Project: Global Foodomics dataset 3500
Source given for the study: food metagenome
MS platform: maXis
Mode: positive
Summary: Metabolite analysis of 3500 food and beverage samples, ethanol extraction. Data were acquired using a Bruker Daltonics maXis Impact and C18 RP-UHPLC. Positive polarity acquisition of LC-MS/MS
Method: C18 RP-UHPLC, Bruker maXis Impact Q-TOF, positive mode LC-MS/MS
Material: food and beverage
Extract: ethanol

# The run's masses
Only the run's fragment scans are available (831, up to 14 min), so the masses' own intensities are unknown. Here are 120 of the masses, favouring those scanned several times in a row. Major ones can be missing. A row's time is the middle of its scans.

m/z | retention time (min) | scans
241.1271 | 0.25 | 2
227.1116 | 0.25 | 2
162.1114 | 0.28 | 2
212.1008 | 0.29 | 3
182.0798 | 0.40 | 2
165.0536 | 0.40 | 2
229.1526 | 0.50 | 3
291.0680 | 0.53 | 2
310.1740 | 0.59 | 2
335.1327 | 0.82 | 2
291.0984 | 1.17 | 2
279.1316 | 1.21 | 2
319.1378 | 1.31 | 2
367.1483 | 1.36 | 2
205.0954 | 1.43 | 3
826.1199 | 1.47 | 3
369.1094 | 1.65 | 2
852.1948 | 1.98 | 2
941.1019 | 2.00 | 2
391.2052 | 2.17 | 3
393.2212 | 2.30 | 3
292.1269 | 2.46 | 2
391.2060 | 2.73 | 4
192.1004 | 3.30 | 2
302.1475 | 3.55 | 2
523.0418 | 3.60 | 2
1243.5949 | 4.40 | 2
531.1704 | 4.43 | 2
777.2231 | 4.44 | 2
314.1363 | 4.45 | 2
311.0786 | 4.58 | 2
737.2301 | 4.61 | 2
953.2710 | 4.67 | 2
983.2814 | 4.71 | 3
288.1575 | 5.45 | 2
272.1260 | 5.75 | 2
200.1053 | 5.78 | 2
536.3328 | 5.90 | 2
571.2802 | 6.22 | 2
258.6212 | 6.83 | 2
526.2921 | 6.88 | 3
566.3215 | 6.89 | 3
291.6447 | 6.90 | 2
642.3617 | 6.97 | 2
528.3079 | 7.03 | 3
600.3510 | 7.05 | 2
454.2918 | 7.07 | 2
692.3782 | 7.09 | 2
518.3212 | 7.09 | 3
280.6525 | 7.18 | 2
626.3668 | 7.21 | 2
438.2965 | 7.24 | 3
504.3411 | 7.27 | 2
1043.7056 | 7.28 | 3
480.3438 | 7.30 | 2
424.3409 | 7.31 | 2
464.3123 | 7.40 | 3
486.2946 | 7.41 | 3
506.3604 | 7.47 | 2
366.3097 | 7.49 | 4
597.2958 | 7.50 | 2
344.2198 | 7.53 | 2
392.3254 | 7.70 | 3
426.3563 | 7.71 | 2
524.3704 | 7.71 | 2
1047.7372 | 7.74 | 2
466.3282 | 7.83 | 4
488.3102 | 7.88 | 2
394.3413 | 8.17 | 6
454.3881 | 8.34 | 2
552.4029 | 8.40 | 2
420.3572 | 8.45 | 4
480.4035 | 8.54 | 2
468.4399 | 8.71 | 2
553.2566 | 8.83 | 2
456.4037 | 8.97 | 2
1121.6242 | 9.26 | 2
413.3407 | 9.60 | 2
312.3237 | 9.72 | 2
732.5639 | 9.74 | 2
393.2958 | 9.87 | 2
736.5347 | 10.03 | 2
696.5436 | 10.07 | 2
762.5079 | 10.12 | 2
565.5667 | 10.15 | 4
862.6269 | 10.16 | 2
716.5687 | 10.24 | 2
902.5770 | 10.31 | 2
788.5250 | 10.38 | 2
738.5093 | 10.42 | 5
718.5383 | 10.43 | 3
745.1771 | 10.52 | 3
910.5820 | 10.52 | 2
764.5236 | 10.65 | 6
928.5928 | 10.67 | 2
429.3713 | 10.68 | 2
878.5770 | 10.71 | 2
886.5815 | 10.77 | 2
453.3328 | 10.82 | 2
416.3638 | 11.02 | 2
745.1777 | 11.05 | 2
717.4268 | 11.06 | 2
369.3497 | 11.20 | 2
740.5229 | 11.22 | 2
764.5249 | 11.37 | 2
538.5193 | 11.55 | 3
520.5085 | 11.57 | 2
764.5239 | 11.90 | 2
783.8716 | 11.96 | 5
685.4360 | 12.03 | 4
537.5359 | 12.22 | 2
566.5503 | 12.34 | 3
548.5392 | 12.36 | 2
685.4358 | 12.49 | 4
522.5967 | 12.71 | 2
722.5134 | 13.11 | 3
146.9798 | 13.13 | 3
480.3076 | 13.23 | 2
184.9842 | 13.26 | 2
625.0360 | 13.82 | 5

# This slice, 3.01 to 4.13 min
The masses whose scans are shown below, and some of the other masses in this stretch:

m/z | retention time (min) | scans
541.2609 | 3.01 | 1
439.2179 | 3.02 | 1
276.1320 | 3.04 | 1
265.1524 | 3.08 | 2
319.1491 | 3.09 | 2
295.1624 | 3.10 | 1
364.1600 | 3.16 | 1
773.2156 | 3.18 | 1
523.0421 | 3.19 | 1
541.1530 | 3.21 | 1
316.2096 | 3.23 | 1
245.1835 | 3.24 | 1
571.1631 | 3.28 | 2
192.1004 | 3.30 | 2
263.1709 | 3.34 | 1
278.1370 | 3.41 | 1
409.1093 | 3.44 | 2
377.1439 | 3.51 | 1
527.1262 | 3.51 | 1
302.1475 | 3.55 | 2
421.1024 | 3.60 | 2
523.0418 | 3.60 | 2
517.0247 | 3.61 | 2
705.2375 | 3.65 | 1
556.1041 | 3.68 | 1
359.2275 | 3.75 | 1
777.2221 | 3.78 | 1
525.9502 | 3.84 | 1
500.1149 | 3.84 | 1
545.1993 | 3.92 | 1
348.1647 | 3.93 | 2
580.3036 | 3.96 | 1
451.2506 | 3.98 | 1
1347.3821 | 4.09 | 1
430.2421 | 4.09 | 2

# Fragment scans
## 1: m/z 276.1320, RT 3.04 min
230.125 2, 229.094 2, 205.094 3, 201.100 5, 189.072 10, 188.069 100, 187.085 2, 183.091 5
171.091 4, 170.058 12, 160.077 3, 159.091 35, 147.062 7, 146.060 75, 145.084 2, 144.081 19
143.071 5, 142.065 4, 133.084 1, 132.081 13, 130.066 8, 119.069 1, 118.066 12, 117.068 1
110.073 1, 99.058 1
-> Tentatively Alanyl-tryptophan, CC(N)C(=O)NC(Cc1c[nH]c2ccccc12)C(=O)O or a related isomer (C14H17N3O3, [M+H]+). (p = 0.54). Likely class: Carboxylic acids and derivatives.
Annotated peaks:
- 201.100 C12H13N2O+
- 188.069 C11H10NO2+
- 183.091 C12H11N2+
- 171.091 C11H11N2+
- 170.058 C11H8NO+
- 159.091 C10H11N2+
- 146.060 C9H8NO+
- 144.081 C10H10N+
- 143.071 C7H11O3+
- 142.065 C10H8N+
- 132.081 C9H10N+
- 130.066 C9H8N+
- 118.066 C8H8N+

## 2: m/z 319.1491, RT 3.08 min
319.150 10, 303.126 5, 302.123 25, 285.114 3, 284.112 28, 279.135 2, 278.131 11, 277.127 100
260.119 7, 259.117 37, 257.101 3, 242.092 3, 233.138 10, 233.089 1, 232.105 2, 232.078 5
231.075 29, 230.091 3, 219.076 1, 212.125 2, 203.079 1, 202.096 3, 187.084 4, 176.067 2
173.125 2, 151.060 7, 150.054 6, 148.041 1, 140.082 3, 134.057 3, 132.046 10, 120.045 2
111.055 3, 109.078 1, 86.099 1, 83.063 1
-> Tentative composition C14H19N6O3+. A better scan would help confirm this. (p = 0.74).
Annotated peaks:
- 319.150 precursor
- 302.123 C14H16N5O3+
- 284.112 C14H14N5O2+
- 277.127 C13H17N4O3+
- 259.117 C13H15N4O2+
- 233.138 C12H17N4O+
- 231.075 C12H11N2O3+
- 151.060 C6H7N4O+
- 150.054 C8H8NO2+
- 132.046 C8H6NO+

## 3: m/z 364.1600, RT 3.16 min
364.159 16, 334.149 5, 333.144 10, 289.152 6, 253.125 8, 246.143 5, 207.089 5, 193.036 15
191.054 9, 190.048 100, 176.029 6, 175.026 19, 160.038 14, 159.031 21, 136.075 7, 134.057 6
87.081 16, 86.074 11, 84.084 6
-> Tentative composition C16H22N5O5+. (p = 0.54).
Annotated peaks:
- 364.159 precursor
- 334.149 C15H20N5O4+
- 193.036 C7H5N4O3+
- 160.038 C9H6NO2+
- 136.075 C8H10NO+
- 87.081 C5H11O+

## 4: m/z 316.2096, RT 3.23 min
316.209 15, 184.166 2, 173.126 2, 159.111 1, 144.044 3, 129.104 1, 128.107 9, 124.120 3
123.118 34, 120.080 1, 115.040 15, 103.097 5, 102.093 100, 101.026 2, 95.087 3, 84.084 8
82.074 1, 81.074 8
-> Tentative composition C16H30NO5+. A better scan would help confirm this. Some main peaks are unassigned, so the spectrum may be mixed.

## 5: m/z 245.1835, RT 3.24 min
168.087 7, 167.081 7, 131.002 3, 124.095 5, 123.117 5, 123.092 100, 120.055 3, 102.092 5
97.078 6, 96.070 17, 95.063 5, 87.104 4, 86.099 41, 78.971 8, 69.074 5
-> Composition C12H25N2O3+; not identified further. (p = 0.96). Likely class: Carboxylic acids and derivatives. A better scan would help confirm this.
Annotated peaks:
- 123.117 C9H15+
- 123.092 C7H11N2+
- 102.092 C5H12NO+

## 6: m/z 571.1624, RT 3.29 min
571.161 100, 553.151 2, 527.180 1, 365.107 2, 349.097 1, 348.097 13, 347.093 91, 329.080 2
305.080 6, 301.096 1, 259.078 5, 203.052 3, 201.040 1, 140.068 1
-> C23H32NaO15+; most likely C23H32O15 as [M+Na]+. No structure assigned. (p = 0.96).
Candidates for C23H32O15 [M+Na]+, with the chance of each:
- COc1cc(C=CC(=O)OC2OC(COC3OC(CO)C(O)C(O)C3O)C(O)C(O)C2O)cc(OC)c1O (in silico) 13%
- COc1cc(OC2OC(COC3OC(CO)C(O)C(O)C3O)C(O)C(O)C2O)c2c(c1C)OC(OC)C2=O 6%
- COc1cc(C=CC(=O)O)cc(OC)c1OC1OC(COC2OC(CO)C(O)C(O)C2O)C(O)C(O)C1O (in silico) 4%
- something else 77%

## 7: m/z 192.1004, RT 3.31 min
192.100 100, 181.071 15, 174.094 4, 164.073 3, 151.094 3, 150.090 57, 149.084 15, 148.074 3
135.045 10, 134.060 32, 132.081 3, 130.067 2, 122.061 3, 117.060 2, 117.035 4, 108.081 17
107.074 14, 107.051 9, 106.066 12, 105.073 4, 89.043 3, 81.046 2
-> Composition C11H14NO2+; not identified further. (p = 1.00).
Annotated peaks:
- 192.100 precursor
- 150.090 C9H12NO+
- 148.074 C9H10NO+
- 135.045 C8H7O2+
- 134.060 C8H8NO+
- 132.081 C9H10N+
- 122.061 C7H8NO+
- 117.035 C8H5O+
- 108.081 C7H10N+
- 106.066 C7H8N+

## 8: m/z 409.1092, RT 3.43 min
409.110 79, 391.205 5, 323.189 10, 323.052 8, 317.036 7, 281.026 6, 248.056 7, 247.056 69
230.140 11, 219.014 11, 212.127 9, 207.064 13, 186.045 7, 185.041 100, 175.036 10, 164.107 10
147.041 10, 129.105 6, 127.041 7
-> Tentative composition C17H22NaO10+. (p = 0.66).
Candidates for C17H22O10 [M+Na]+, with the chance of each:
- COOc1ccc(C=CC(=O)OC2OC(CO)C(O)C(O)C2O)cc1OC 18%
- COc1cc(C=CC(=O)OC2C(CO)OC(O)C(O)C2O)cc(OC)c1O 4%
- something else 78%
Annotated peaks:
- 409.110 precursor
- 247.056 C11H12NaO5+
- 219.014 C7H7O8+
- 185.041 C6H10NaO5+
- 175.036 C8H8NaO3+
- 147.041 C7H8NaO2+

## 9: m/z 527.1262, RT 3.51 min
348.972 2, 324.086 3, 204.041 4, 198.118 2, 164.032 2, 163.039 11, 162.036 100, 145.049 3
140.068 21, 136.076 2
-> Ranked ion formulas (unconfirmed): C23H24N2NaO11+ 0.10.

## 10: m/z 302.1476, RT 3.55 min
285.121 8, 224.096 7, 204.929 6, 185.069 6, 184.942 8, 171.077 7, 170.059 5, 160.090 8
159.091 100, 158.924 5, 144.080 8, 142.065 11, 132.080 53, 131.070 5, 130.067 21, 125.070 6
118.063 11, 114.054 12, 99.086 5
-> [M+H]+ of C16H19N3O3; probably trp-pro, NC(Cc1c[nH]c2ccccc12)C(=O)N1CCCC1C(=O)O or a near isomer. (p = 0.82).
Annotated peaks:
- 285.121 C16H17N2O3+
- 185.069 C11H9N2O+
- 171.077 C7H11N2O3+
- 170.059 C11H8NO+
- 159.091 C10H11N2+
- 144.080 C10H10N+
- 142.065 C10H8N+
- 132.080 C9H10N+
- 130.067 C9H8N+
- 125.070 C6H9N2O+
- 118.063 C8H8N+
- 114.054 C5H8NO2+

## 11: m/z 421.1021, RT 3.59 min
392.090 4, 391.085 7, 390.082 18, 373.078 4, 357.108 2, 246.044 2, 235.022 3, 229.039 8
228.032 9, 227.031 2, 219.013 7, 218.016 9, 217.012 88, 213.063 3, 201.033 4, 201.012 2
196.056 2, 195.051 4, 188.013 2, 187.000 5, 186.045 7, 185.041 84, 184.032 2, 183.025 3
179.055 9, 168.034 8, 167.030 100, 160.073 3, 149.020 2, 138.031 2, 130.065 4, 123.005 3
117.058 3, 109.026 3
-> C17H22N2NaO7S+; most likely C17H22N2O7S as [M+Na]+. No structure assigned. (p = 0.81).
Candidates for C17H22N2O7S [M+Na]+, with the chance of each:
- COn1cc(CC(=NO)SC2OC(CO)C(O)C(O)C2O)c2ccccc21 (in silico) 20%
- something else 80%
Annotated peaks:
- 179.055 C6H11O6+

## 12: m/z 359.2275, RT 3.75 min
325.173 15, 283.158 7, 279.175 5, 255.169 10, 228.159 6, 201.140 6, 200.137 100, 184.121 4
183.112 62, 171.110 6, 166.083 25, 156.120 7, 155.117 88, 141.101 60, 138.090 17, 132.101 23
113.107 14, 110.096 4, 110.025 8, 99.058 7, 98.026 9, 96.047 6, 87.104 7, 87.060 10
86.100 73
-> C16H31N4O5+; most likely C16H30N4O5 as [M+H]+. No structure assigned. (p = 1.00).
Annotated peaks:
- 255.169 C13H23N2O3+
- 228.159 C12H22NO3+
- 200.137 C9H18N3O2+
- 183.112 C9H15N2O2+
- 171.110 C8H15N2O2+
- 155.117 C8H15N2O+
- 141.101 C7H13N2O+
- 138.090 C8H12NO+
- 132.101 C6H14NO2+
- 113.107 C6H13N2+
- 110.096 C7H12N+
- 110.025 C5H4NO2+

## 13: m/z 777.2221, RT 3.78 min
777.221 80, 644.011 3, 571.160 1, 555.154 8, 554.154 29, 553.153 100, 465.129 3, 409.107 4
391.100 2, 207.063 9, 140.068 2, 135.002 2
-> C34H42NaO19+; most likely C34H42O19 as [M+Na]+. No structure assigned. (p = 0.97).
Candidates for C34H42O19 [M+Na]+, with the chance of each:
- 1,2-Disinapoylgentiobiose, COc1cc(C=CC(=O)OC2OC(COC3OC(CO)C(O)C(O)C3O)C(O)C(O)C2OC(=O)C=Cc2cc(OC)c(O)c(OC)c2)cc(OC)c1O 21%
- Sibiricose A4, COc1cc(C=CC(=O)OC2C(CO)OC(OC3(CO)OC(CO)C(O)C3OC(=O)C=Cc3cc(OC)c(O)c(OC)c3)C(O)C2O)cc(OC)c1O 7%
- COc1cc(C=CC(=O)OCC2OC(OCC3OC(OC(=O)C=Cc4cc(OC)c(O)c(OC)c4)C(O)C(O)C3O)C(O)C(O)C2O)cc(OC)c1O 6%
- COc1cc(C=CC(=O)OC2OC(COC3OC(CO)C(O)C(O)C3O)C(OC(=O)C=Cc3cc(OC)c(O)c(OC)c3)C(O)C2O)cc(OC)c1O 4%
- 3',6-Disinapoylsucrose, COc1cc(C=CC(=O)OCC2OC(OC3(CO)OC(CO)C(O)C3OC(=O)C=Cc3cc(OC)c(O)c(OC)c3)C(O)C(O)C2O)cc(OC)c1O 4%
- something else 58%

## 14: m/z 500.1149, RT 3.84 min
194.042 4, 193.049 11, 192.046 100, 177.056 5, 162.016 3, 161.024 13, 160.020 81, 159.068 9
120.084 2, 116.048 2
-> Ranked ion formulas (unconfirmed): C22H23NNaO11+ 0.20.

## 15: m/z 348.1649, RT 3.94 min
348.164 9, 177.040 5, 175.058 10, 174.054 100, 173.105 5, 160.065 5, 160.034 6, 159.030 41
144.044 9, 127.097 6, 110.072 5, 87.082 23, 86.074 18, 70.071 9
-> C16H22N5O4+; most likely C16H21N5O4 as [M+H]+. No structure assigned. (p = 0.96).
Annotated peaks:
- 348.164 precursor
- 177.040 C7H5N4O2+
- 174.054 C10H8NO2+
- 173.105 C11H13N2+
- 144.044 C9H6NO+
- 127.097 C5H11N4+
- 110.072 C5H8N3+

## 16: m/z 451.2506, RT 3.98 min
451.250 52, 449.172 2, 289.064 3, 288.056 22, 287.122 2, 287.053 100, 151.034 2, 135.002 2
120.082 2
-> Tentative composition C20H36N4NaO6+. Another ion of the same compound would help confirm this. Some main peaks are unassigned, so the spectrum may be mixed.

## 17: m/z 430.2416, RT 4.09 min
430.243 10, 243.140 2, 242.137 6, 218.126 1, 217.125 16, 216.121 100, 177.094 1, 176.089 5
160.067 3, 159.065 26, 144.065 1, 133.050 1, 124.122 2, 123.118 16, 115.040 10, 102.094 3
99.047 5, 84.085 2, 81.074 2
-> [M+H]+ of C21H35NO8, probably COC(=O)CCC(=O)OCCN1C(C)(C)CC(OC(=O)CCC(=O)OC)CC1(C)C. (p = 0.78).
Candidates for C21H35NO8 [M+H]+, with the chance of each:
- COC(=O)CCC(=O)OCCN1C(C)(C)CC(OC(=O)CCC(=O)OC)CC1(C)C 78%
- something else 22%
Annotated peaks:
- 430.243 precursor
- 242.137 C12H20NO4+
- 216.121 C10H18NO4+
- 176.089 C7H14NO4+
- 159.065 C7H11O4+ (*CCOC(=O)CCC(=O)OC)
- 123.118 C9H15+
- 115.040 C5H7O3+ (*C(=O)CCC(=O)OC)

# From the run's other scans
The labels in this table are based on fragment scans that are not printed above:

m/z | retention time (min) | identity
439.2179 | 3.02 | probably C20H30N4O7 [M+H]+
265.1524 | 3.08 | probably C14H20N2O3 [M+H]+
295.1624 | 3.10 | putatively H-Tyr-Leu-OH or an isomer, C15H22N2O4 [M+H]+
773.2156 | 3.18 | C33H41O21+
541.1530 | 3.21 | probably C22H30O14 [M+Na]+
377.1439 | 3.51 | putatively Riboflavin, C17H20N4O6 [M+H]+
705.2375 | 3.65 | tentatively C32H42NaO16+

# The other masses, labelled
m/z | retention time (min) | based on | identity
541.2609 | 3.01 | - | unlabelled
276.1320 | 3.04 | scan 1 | tentatively Alanyl-tryptophan or an isomer, C14H17N3O3 [M+H]+
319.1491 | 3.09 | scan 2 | tentatively C14H19N6O3+
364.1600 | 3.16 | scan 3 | tentatively C16H22N5O5+
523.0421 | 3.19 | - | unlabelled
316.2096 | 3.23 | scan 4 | tentatively C16H30NO5+ (the spectrum may be mixed)
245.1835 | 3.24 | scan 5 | probably C12H25N2O3+
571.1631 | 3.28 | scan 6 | probably C23H32O15 [M+Na]+
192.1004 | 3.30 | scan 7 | C11H14NO2+
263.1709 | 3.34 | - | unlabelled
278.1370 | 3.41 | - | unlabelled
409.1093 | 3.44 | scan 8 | tentatively C17H22NaO10+
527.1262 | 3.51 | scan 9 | unlabelled
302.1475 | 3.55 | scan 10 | likely trp-pro or an isomer, C16H19N3O3 [M+H]+
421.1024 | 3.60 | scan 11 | probably C17H22N2O7S [M+Na]+
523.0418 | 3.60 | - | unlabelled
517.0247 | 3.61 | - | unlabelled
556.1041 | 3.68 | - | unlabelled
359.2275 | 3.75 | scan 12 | probably C16H30N4O5 [M+H]+
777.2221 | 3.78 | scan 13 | probably C34H42O19 [M+Na]+
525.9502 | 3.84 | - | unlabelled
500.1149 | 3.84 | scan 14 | unlabelled
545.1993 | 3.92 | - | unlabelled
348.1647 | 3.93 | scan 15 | probably C16H21N5O4 [M+H]+
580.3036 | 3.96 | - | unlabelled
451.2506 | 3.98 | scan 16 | tentatively C20H36N4NaO6+ (the spectrum may be mixed)
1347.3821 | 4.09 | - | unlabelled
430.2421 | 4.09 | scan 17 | likely COC(=O)CCC(=O)OCCN1C(C)(C)CC(OC(=O)CCC(=O)OC)CC1(C)C, C21H35NO8 [M+H]+, usually a lab contaminant